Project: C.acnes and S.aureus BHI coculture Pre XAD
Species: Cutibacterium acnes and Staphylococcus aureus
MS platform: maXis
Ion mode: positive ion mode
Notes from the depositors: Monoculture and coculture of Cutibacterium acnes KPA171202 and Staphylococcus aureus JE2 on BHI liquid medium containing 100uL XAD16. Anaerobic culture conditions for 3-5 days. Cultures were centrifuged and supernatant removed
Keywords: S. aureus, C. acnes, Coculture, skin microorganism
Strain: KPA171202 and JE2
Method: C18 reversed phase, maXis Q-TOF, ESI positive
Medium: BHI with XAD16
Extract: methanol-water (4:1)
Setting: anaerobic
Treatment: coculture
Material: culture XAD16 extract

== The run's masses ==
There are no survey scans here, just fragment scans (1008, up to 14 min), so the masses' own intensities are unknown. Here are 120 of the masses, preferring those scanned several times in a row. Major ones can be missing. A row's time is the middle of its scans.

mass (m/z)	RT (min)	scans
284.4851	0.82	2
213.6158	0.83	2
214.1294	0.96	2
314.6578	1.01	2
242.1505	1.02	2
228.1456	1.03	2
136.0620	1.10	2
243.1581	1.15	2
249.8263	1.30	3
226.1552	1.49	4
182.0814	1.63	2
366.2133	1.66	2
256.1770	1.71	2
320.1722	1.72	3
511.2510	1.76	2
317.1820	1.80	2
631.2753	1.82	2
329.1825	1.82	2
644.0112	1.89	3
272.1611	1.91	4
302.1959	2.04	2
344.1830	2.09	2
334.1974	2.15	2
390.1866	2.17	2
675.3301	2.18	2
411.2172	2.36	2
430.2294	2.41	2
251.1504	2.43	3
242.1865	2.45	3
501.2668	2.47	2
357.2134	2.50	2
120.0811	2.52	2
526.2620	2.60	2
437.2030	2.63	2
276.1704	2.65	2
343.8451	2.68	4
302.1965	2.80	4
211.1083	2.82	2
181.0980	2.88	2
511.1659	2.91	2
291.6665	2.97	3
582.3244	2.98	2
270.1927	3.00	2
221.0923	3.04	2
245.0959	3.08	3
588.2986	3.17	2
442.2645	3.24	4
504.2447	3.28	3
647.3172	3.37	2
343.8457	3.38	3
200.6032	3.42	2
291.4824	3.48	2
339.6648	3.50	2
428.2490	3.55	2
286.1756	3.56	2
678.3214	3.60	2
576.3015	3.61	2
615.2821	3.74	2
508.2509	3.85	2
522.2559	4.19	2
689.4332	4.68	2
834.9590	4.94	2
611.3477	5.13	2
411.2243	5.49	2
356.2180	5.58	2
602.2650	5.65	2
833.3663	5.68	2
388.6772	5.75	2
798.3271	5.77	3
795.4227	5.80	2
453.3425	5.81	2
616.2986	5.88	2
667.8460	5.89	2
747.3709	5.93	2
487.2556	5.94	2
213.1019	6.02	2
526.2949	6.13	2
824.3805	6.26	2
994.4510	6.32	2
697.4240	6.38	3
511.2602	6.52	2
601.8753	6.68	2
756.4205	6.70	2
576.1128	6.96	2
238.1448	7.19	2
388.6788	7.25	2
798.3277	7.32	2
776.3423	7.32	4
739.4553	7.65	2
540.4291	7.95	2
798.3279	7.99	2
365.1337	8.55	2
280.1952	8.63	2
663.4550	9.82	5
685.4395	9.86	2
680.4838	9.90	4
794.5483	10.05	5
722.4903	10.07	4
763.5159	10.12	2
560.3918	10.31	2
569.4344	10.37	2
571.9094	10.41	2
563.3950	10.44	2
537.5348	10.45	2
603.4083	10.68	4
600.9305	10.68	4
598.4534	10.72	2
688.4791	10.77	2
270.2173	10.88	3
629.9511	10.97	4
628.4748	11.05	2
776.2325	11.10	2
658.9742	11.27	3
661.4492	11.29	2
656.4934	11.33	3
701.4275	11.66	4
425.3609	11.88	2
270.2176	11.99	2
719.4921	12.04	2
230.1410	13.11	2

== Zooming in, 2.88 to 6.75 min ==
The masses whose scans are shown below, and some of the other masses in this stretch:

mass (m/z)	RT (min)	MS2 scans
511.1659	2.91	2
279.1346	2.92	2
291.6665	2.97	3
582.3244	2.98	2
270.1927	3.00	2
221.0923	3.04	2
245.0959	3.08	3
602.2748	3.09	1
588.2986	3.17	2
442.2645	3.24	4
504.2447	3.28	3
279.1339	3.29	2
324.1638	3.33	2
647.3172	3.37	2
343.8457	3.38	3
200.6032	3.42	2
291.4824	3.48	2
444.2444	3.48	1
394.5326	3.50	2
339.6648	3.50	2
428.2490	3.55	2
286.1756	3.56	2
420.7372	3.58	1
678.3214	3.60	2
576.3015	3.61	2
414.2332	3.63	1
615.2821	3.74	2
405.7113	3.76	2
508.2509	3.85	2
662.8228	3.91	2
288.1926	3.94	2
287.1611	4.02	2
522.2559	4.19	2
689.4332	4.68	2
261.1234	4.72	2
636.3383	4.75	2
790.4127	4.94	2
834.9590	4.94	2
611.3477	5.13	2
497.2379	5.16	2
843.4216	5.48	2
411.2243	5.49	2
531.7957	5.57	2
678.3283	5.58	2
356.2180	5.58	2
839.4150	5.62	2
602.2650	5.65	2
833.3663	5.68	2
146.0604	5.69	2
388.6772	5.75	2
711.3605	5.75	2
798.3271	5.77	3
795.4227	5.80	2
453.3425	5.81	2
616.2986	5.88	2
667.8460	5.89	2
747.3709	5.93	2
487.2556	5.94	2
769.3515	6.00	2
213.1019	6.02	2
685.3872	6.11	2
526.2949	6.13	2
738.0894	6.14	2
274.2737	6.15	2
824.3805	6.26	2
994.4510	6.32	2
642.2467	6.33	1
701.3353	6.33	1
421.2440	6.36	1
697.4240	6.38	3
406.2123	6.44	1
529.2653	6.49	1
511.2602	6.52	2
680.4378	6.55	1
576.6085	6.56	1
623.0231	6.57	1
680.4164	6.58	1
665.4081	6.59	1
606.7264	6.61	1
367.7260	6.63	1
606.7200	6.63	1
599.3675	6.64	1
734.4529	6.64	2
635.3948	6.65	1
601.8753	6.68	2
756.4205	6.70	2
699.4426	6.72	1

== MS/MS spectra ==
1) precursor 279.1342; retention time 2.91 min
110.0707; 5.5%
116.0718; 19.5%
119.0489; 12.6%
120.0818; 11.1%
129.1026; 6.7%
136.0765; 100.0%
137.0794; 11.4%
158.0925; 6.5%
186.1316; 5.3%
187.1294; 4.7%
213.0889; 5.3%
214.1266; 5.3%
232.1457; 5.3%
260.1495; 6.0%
C14H19N2O4+; most likely C14H18N2O4 as [M+H]+. No structure assigned. Estimated probability 0.92.
Annotated peaks: 119.0489 C8H7O+ (loss of C6H12N2O3); 120.0818 C8H10N+ (loss of C6H9NO4); 129.1026 C6H13N2O+ (loss of C8H6O3); 136.0765 C8H10NO+ (loss of C6H9NO3)

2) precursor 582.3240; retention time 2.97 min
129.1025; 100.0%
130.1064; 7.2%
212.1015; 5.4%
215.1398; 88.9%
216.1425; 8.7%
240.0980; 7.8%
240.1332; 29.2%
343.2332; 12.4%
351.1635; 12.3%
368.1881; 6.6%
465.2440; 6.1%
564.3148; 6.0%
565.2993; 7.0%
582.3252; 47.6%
C26H44N7O8+; most likely C26H43N7O8 as [M+H]+. No structure assigned. Estimated probability 0.95.
Annotated peaks: 129.1025 C6H13N2O+; 215.1398 C10H19N2O3+; 240.0980 C10H14N3O4+; 240.1332 C9H16N6O2+•; 351.1635 C11H23N6O7+; 368.1881 C11H26N7O7+; 465.2440 C21H33N6O6+ (loss of C5H11NO2); 564.3148 C26H42N7O7+ (loss of H2O); 565.2993 C26H41N6O8+ (loss of NH3); 582.3252 C26H44N7O8+ precursor

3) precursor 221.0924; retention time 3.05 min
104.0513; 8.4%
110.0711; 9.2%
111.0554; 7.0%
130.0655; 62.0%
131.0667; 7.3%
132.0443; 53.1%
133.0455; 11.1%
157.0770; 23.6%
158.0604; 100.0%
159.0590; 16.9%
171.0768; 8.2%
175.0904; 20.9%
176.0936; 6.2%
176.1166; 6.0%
C11H13N2O3+; most likely C11H12N2O3 as [M+H]+. No structure assigned. Estimated probability 0.97.
Possible structures for C11H12N2O3 [M+H]+ (probability): Oxindolylalanine, NC(CC1C(=O)Nc2ccccc21)C(=O)O (48%); 2-amino-3-(3-hydroxyindol-3-yl)propanoic acid, NC(CC1(O)C=Nc2ccccc21)C(=O)O (3%); NC1CC2(O)C(O)c3ccccc3N2C1=O (in silico) (3%); other (46%)
Annotated peaks: 111.0554 C5H7N2O+ (loss of C6H6O2); 130.0655 C9H8N+ (loss of C2H5NO3); 132.0443 C8H6NO+ (loss of C3H7NO2); 157.0770 C10H9N2+ (loss of CH2O2 + H2O); 158.0604 C10H8NO+ (loss of CH5NO2); 171.0768 C7H11N2O3+ (loss of C4H2)

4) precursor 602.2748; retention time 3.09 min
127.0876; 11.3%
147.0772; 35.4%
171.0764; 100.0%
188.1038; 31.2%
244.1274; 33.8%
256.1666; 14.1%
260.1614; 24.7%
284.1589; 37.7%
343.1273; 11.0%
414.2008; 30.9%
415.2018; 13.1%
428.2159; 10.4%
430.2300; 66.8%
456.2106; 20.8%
C24H40N7O11+; most likely C24H39N7O11 as [M+H]+. No structure assigned. Estimated probability 0.93.
Annotated peaks: 127.0876 C6H11N2O+; 147.0772 C5H11N2O3+; 171.0764 C7H11N2O3+; 188.1038 C7H14N3O3+; 244.1274 C8H16N6O3+•; 256.1666 C12H22N3O3+; 343.1273 C15H21NO8+•; 456.2106 C19H30N5O8+ (loss of C5H10N2O3)

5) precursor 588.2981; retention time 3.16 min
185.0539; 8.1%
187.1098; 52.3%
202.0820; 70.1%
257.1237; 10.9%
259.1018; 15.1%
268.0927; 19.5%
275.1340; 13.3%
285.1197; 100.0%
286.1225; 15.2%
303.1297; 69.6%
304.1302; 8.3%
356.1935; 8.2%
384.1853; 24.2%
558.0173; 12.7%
C24H42N7O10+; most likely C24H41N7O10 as [M+H]+. No structure assigned. Estimated probability 0.93.
Annotated peaks: 187.1098 C11H13N3+•; 202.0820 C7H12N3O4+; 259.1018 C8H19O9+; 268.0927 C11H14N3O5+

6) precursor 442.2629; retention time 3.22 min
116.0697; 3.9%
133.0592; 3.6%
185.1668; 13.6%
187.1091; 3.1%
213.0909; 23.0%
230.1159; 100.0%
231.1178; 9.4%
C20H36N5O6+; most likely C20H35N5O6 as [M+H]+. No structure assigned. Estimated probability 0.97.
Possible structures for C20H35N5O6 [M+H]+ (probability): CCC(C)C(N)C(=O)NC(C(=O)N1CCCC1C(=O)NC(CC(N)=O)C(=O)O)C(C)C (in silico) (10%); CC(C)CC(N)C(=O)NC(C(=O)N1CCCC1C(=O)NC(CC(N)=O)C(=O)O)C(C)C (in silico) (7%); other (83%)
Annotated peaks: 213.0909 C14H13O2+

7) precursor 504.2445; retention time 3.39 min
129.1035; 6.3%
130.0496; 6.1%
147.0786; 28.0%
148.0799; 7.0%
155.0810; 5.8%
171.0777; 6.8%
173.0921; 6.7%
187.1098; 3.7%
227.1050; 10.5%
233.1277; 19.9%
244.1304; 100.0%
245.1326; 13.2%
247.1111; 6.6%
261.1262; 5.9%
C24H34N5O7+; most likely C24H33N5O7 as [M+H]+. No structure assigned. Estimated probability 0.97.
Possible structures for C24H33N5O7 [M+H]+ (probability): NC(=O)CCC(NC(=O)C1CCCN1C(=O)C(Cc1ccc(O)cc1)NC(=O)C1CCCN1)C(=O)O (in silico) (21%); other (79%)
Annotated peaks: 130.0496 C5H8NO3+; 147.0786 C8H9N3+•; 155.0810 C7H11N2O2+; 173.0921 C7H13N2O3+; 227.1050 C13H13N3O+•; 233.1277 C13H17N2O2+; 244.1304 C10H18N3O4+; 247.1111 C18H15O+

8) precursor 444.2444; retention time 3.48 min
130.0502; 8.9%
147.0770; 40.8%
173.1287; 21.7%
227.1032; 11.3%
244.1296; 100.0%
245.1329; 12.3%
C19H34N5O7+; most likely C19H33N5O7 as [M+H]+. No structure assigned. Estimated probability 1.00.
Possible structures for C19H33N5O7 [M+H]+ (probability): CCC(C)C(NC(=O)C(N)CO)C(=O)N1CCCC1C(=O)NC(CCC(N)=O)C(=O)O (in silico) (13%); CC(C)CC(NC(=O)C(N)CO)C(=O)N1CCCC1C(=O)NC(CCC(N)=O)C(=O)O (in silico) (6%); other (81%)
Annotated peaks: 130.0502 C5H8NO3+; 147.0770 C5H11N2O3+; 173.1287 C8H17N2O2+; 227.1032 C10H15N2O4+; 244.1296 C10H18N3O4+

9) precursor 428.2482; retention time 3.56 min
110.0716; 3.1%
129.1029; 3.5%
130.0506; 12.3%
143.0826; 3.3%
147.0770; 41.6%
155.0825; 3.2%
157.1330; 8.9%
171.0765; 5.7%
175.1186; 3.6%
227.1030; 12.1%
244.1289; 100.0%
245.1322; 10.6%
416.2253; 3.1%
C19H34N5O6+; most likely C19H33N5O6 as [M+H]+. No structure assigned. Estimated probability 0.99.
Possible structures for C19H33N5O6 [M+H]+ (probability): CCC(C)C(NC(=O)C(C)N)C(=O)N1CCCC1C(=O)NC(CCC(N)=O)C(=O)O (in silico) (13%); CC(C)CC(NC(=O)C(C)N)C(=O)N1CCCC1C(=O)NC(CCC(N)=O)C(=O)O (in silico) (8%); other (79%)
Annotated peaks: 130.0506 C5H8NO3+; 147.0770 C5H11N2O3+; 157.1330 C8H17N2O+; 171.0765 C7H11N2O3+; 227.1030 C10H15N2O4+; 244.1289 C10H18N3O4+ (loss of C9H16N2O2)

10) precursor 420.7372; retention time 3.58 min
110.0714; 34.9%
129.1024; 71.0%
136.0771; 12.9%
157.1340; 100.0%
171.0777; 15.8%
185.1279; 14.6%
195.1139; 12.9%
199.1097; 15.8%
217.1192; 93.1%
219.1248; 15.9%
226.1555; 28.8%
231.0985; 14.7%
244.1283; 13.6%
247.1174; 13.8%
Low-mass fragments fit 157.1340 C8H17N2O+, 129.1024 C6H13N2O+, 110.0714 C5H8N3+. Possible markers: 110.0714 (histidine immonium). No confident formula. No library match.

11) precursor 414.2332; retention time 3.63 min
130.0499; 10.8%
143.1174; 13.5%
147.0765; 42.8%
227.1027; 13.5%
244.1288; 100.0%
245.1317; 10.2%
C18H32N5O6+; most likely C18H31N5O6 as [M+H]+. No structure assigned. Estimated probability 0.97.
Annotated peaks: 130.0499 C5H8NO3+; 143.1174 C7H15N2O+; 147.0765 C5H11N2O3+; 227.1027 C10H15N2O4+ (loss of C8H17N3O2); 244.1288 C10H18N3O4+ (loss of C8H14N2O2)

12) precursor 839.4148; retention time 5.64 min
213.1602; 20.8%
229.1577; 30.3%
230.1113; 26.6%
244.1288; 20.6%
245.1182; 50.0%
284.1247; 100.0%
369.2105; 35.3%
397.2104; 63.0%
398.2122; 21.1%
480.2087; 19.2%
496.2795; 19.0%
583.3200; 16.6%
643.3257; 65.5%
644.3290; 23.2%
No confident formula. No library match.

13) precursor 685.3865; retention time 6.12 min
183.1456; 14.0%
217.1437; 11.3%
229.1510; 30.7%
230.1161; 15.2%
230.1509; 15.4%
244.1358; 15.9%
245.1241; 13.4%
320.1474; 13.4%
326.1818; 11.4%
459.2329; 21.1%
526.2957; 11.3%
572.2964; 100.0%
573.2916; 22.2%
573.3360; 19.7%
C33H54N6NaO8+; most likely C33H54N6O8 as [M+Na]+. No structure assigned. This ion alone may not settle the call. Estimated probability 0.87.
Annotated peaks: 230.1161 C12H17NNaO2+; 245.1241 C9H17N4O4+; 459.2329 C20H32N6NaO5+; 573.3360 C27H46N6NaO6+ (loss of C6H8O2)

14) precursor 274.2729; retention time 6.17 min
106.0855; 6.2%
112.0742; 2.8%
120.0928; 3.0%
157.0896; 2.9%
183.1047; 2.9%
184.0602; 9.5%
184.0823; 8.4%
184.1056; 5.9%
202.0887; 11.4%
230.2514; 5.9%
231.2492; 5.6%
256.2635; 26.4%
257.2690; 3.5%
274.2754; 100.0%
Best ion formula, uncertain: C16H36NO2+.

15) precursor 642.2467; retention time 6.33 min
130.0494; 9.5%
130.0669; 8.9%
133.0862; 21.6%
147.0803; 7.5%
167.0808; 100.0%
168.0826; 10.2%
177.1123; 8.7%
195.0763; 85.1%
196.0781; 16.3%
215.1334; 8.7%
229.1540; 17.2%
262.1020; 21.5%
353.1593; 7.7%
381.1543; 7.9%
Low-mass fragments fit 133.0862 C6H13O3+, 130.0494 C5H8NO3+. Possible markers: 133.0862 (polyethylene glycol unit). No confident formula. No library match.

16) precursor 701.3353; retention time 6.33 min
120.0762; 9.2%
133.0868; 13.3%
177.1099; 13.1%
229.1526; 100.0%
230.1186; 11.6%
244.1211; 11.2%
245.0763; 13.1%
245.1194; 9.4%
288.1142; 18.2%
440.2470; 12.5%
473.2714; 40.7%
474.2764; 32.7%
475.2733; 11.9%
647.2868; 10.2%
Low-mass fragments fit 133.0868 C6H13O3+. No confident formula. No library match.

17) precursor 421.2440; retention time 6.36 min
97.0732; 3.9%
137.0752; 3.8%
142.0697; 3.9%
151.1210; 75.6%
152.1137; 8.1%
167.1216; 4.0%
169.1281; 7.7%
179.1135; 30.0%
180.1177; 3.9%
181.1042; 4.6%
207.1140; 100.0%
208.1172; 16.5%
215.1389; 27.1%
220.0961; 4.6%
C21H33N4O5+; most likely C21H32N4O5 as [M+H]+. No structure assigned. Estimated probability 0.79.
Annotated peaks: 179.1135 C5H15N4O3+; 207.1140 C11H15N2O2+; 215.1389 C10H19N2O3+

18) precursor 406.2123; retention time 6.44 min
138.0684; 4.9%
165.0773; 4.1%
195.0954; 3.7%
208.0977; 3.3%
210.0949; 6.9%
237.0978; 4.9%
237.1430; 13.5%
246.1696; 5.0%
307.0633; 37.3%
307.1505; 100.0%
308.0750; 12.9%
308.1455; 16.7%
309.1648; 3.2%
Best ion formula, uncertain: C24H28N3O3+. Some main peaks are unassigned, so the spectrum may be mixed.

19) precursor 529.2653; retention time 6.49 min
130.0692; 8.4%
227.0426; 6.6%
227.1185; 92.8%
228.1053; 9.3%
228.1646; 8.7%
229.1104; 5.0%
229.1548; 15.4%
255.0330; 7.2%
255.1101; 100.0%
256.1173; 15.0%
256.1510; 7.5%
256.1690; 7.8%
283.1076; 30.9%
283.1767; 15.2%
Best ion formula, uncertain: C27H37N4O7+. This ion alone may not settle the call. Estimated probability 0.59.
Annotated peaks: 227.1185 C14H15N2O+; 229.1548 C11H21N2O3+; 255.1101 C10H15N4O4+; 256.1173 C12H18NO5+; 256.1510 C8H22N3O6+; 256.1690 C17H22NO+; 283.1076 C16H15N2O3+

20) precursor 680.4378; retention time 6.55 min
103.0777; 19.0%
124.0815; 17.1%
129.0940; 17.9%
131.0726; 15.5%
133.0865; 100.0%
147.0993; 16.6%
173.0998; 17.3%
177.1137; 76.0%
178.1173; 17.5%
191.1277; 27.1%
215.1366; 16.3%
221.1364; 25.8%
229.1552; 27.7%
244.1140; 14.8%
Low-mass fragments fit 133.0865 C6H13O3+. Possible markers: 133.0865 (polyethylene glycol unit). No confident formula. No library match.

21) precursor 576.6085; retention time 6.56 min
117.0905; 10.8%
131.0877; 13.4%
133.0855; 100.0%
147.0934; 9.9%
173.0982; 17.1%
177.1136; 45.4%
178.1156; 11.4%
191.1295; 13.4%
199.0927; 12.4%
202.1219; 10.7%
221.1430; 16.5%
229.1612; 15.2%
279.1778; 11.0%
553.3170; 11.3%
No confident formula. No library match.

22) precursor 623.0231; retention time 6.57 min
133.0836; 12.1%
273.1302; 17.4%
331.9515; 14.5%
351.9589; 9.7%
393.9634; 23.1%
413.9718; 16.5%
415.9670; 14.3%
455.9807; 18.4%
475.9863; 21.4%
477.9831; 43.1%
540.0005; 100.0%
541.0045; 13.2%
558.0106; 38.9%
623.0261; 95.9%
Reads as inorganic or metal-containing ion. Estimated probability 0.80.

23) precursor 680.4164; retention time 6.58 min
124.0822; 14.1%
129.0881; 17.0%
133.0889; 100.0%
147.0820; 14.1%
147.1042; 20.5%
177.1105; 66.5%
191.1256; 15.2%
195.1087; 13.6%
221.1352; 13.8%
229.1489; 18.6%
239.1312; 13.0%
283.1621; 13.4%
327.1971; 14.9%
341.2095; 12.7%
No confident formula. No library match.

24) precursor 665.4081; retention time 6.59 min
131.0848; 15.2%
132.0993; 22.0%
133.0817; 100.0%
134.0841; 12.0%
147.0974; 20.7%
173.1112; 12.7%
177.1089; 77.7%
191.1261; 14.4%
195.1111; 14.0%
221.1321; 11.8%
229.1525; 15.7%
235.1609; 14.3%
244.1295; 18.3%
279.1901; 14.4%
No confident formula. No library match.

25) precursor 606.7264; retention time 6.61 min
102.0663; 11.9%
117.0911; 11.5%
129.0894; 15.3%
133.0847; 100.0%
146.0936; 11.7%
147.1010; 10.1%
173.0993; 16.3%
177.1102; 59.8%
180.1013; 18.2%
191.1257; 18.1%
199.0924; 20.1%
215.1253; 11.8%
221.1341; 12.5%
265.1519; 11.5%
Low-mass fragments fit 117.0911 C6H13O2+, 102.0663 C3H8N3O+. No confident formula. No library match.

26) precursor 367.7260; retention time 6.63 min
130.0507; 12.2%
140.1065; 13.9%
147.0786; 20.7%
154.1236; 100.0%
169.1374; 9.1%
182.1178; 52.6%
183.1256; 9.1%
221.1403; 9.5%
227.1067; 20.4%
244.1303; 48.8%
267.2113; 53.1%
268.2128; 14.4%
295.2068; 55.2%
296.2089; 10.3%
Low-mass fragments fit 154.1236 C9H16NO+, 130.0507 C5H8NO3+. No confident formula. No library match.

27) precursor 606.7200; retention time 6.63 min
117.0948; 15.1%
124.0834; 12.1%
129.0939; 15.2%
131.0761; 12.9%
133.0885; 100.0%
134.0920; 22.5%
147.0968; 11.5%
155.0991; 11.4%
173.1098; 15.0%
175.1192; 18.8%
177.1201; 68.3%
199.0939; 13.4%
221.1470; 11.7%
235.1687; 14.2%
No confident formula. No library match.

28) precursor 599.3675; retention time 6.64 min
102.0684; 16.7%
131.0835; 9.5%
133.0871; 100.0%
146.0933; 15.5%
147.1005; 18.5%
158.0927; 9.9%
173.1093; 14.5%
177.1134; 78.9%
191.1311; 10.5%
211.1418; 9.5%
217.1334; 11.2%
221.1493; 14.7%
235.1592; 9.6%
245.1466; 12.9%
No confident formula. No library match.

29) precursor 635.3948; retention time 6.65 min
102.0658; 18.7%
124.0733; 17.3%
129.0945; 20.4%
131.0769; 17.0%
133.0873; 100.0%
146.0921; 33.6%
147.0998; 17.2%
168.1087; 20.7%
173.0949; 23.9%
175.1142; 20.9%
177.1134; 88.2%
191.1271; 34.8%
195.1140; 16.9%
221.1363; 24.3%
Low-mass fragments fit 146.0921 C5H12N3O2+, 102.0658 C3H8N3O+. No confident formula. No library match.

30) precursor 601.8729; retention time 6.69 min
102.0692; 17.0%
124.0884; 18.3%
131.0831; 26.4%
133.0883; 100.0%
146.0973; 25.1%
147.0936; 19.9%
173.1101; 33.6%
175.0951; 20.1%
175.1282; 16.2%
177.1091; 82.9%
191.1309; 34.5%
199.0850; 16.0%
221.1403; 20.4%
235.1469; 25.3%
Low-mass fragments fit 146.0973 C10H12N+. No confident formula. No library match.

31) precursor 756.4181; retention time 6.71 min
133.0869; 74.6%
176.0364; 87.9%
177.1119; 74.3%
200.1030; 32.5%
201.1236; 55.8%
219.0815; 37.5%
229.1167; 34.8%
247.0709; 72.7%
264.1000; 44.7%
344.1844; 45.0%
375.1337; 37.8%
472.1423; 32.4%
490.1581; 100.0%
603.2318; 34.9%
No confident formula. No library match.

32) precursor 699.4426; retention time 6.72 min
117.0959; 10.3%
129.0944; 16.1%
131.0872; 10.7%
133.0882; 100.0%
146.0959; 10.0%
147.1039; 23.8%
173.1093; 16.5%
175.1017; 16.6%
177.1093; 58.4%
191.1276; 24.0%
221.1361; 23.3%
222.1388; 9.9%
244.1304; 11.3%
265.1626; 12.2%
Low-mass fragments fit 146.0959 C10H12N+. No confident formula. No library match.

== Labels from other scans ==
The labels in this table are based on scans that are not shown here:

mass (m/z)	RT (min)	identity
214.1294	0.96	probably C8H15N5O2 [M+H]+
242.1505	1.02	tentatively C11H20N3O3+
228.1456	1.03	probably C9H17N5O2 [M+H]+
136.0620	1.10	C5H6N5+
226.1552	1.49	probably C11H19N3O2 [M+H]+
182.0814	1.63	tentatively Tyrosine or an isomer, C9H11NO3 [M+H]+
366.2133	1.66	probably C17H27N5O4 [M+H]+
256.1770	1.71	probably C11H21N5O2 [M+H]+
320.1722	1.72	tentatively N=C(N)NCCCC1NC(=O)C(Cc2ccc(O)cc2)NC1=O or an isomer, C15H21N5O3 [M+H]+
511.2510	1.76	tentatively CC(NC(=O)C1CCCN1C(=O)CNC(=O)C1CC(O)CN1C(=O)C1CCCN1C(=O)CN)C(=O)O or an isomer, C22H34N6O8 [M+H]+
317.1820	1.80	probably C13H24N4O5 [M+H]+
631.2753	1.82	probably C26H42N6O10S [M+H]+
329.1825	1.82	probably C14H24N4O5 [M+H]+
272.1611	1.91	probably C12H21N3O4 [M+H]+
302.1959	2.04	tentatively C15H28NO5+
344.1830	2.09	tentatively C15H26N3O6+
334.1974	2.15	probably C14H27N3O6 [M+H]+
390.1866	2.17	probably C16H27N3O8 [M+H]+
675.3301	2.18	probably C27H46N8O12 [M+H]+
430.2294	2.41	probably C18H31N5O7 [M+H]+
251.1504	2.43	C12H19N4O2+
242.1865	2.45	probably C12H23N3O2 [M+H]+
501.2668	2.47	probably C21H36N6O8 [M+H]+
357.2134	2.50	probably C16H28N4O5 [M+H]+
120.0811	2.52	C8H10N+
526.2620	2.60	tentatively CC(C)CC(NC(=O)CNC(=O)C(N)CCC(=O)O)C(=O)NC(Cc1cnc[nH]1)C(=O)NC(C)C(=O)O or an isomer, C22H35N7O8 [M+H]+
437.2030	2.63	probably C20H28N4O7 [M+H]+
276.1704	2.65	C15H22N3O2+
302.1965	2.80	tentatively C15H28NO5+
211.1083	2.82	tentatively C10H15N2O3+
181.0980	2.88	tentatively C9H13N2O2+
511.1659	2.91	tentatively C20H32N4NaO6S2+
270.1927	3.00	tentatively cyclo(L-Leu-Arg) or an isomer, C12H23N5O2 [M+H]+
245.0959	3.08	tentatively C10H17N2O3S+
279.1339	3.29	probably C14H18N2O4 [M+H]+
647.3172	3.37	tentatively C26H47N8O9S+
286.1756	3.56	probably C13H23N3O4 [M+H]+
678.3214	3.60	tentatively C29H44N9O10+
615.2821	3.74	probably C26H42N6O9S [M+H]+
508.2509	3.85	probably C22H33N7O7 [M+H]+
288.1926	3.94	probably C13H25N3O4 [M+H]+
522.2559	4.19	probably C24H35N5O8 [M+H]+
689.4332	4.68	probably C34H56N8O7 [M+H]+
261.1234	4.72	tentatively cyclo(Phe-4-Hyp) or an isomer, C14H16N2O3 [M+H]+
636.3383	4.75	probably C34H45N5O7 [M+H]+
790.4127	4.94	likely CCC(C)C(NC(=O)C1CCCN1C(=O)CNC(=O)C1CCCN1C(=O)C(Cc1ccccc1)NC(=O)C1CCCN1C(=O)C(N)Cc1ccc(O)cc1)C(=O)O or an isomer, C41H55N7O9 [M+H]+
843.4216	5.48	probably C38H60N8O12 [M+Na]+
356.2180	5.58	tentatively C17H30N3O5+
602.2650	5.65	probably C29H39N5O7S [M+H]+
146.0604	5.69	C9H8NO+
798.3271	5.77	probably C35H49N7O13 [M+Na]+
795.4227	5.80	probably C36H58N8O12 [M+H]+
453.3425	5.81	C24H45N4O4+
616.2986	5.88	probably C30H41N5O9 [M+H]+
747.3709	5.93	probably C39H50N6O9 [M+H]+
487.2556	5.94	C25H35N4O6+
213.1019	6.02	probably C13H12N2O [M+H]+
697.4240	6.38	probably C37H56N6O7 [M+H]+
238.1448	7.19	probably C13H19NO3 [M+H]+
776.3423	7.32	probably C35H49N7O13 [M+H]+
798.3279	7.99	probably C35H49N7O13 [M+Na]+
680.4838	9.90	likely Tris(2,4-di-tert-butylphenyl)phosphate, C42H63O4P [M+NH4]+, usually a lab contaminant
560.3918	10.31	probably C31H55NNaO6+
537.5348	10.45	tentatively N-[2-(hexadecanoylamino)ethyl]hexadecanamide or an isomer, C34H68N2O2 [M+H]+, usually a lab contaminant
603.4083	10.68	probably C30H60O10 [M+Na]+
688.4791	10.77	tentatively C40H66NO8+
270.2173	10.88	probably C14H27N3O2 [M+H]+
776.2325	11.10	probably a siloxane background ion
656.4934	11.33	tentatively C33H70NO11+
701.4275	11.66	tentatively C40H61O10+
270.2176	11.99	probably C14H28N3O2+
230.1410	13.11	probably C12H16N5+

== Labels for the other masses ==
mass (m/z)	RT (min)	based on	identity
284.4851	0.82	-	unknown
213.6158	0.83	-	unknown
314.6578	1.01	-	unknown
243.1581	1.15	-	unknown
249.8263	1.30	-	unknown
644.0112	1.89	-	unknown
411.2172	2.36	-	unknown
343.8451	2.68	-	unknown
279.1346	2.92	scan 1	probably C14H18N2O4 [M+H]+
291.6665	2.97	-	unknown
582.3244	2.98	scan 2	probably C26H43N7O8 [M+H]+
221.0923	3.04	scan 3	probably C11H12N2O3 [M+H]+
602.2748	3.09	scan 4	probably C24H39N7O11 [M+H]+
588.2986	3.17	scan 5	probably C24H41N7O10 [M+H]+
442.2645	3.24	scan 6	probably C20H35N5O6 [M+H]+
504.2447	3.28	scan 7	probably C24H33N5O7 [M+H]+
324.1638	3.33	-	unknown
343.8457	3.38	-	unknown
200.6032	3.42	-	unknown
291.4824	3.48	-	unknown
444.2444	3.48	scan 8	probably C19H33N5O7 [M+H]+
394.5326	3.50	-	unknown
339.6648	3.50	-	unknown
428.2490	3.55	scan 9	probably C19H33N5O6 [M+H]+
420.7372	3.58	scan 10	unknown
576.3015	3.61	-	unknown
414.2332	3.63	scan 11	probably C18H31N5O6 [M+H]+
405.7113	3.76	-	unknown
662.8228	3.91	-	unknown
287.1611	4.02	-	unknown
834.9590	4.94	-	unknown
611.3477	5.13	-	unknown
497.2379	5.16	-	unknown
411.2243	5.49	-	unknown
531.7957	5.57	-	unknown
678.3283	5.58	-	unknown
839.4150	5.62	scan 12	unknown
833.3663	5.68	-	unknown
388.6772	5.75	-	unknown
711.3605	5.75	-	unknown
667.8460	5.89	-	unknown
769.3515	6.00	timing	probably [M+Na]+ of the molecule that gives 747.3709 (C39H50N6O9)
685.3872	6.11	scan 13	probably C33H54N6O8 [M+Na]+
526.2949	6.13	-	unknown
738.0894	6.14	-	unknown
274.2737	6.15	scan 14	tentatively C16H36NO2+
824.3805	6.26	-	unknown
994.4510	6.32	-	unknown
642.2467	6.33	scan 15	unknown
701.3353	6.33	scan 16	unknown
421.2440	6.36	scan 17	probably C21H32N4O5 [M+H]+
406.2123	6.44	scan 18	tentatively C24H28N3O3+ (the spectrum may be mixed)
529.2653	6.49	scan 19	tentatively C27H37N4O7+
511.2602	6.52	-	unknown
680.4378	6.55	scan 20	unknown
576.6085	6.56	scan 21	unknown
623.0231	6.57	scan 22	probably an inorganic or metal-containing ion
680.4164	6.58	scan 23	unknown
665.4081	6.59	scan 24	unknown
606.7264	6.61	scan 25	unknown
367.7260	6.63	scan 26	unknown
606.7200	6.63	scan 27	unknown
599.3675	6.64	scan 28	unknown
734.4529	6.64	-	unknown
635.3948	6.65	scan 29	unknown
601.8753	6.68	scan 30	unknown
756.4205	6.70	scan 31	unknown
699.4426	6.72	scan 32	unknown
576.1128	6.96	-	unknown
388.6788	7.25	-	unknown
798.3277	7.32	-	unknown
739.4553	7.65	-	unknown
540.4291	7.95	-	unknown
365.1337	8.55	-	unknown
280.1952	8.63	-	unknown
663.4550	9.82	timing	probably [M+H]+ of the molecule that gives 680.4838 (likely Tris(2,4-di-tert-butylphenyl)phosphate), usually a lab contaminant
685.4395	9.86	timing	probably [M+Na]+ of the molecule that gives 680.4838 (likely Tris(2,4-di-tert-butylphenyl)phosphate), usually a lab contaminant
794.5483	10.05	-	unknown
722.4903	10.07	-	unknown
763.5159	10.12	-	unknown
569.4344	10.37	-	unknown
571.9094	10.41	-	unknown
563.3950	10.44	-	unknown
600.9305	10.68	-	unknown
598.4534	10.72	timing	probably [M+NH4]+ of the molecule that gives 603.4083 (C30H60O10)
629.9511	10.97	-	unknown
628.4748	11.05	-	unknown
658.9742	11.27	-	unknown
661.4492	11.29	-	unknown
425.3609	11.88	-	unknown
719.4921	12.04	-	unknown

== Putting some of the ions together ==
- At 5.93 min, 2 masses probably come from one molecule, C39H50N6O9: 747.3709 [M+H]+ and 769.3515 [M+Na]+.
- At 9.90 min, 3 masses probably come from one molecule, likely Tris(2,4-di-tert-butylphenyl)phosphate (C42H63O4P), usually a lab contaminant: 680.4838 [M+NH4]+, 663.4550 [M+H]+ and 685.4395 [M+Na]+.
- At 10.68 min, 2 masses probably come from one molecule, C30H60O10: 603.4083 [M+Na]+ and 598.4534 [M+NH4]+.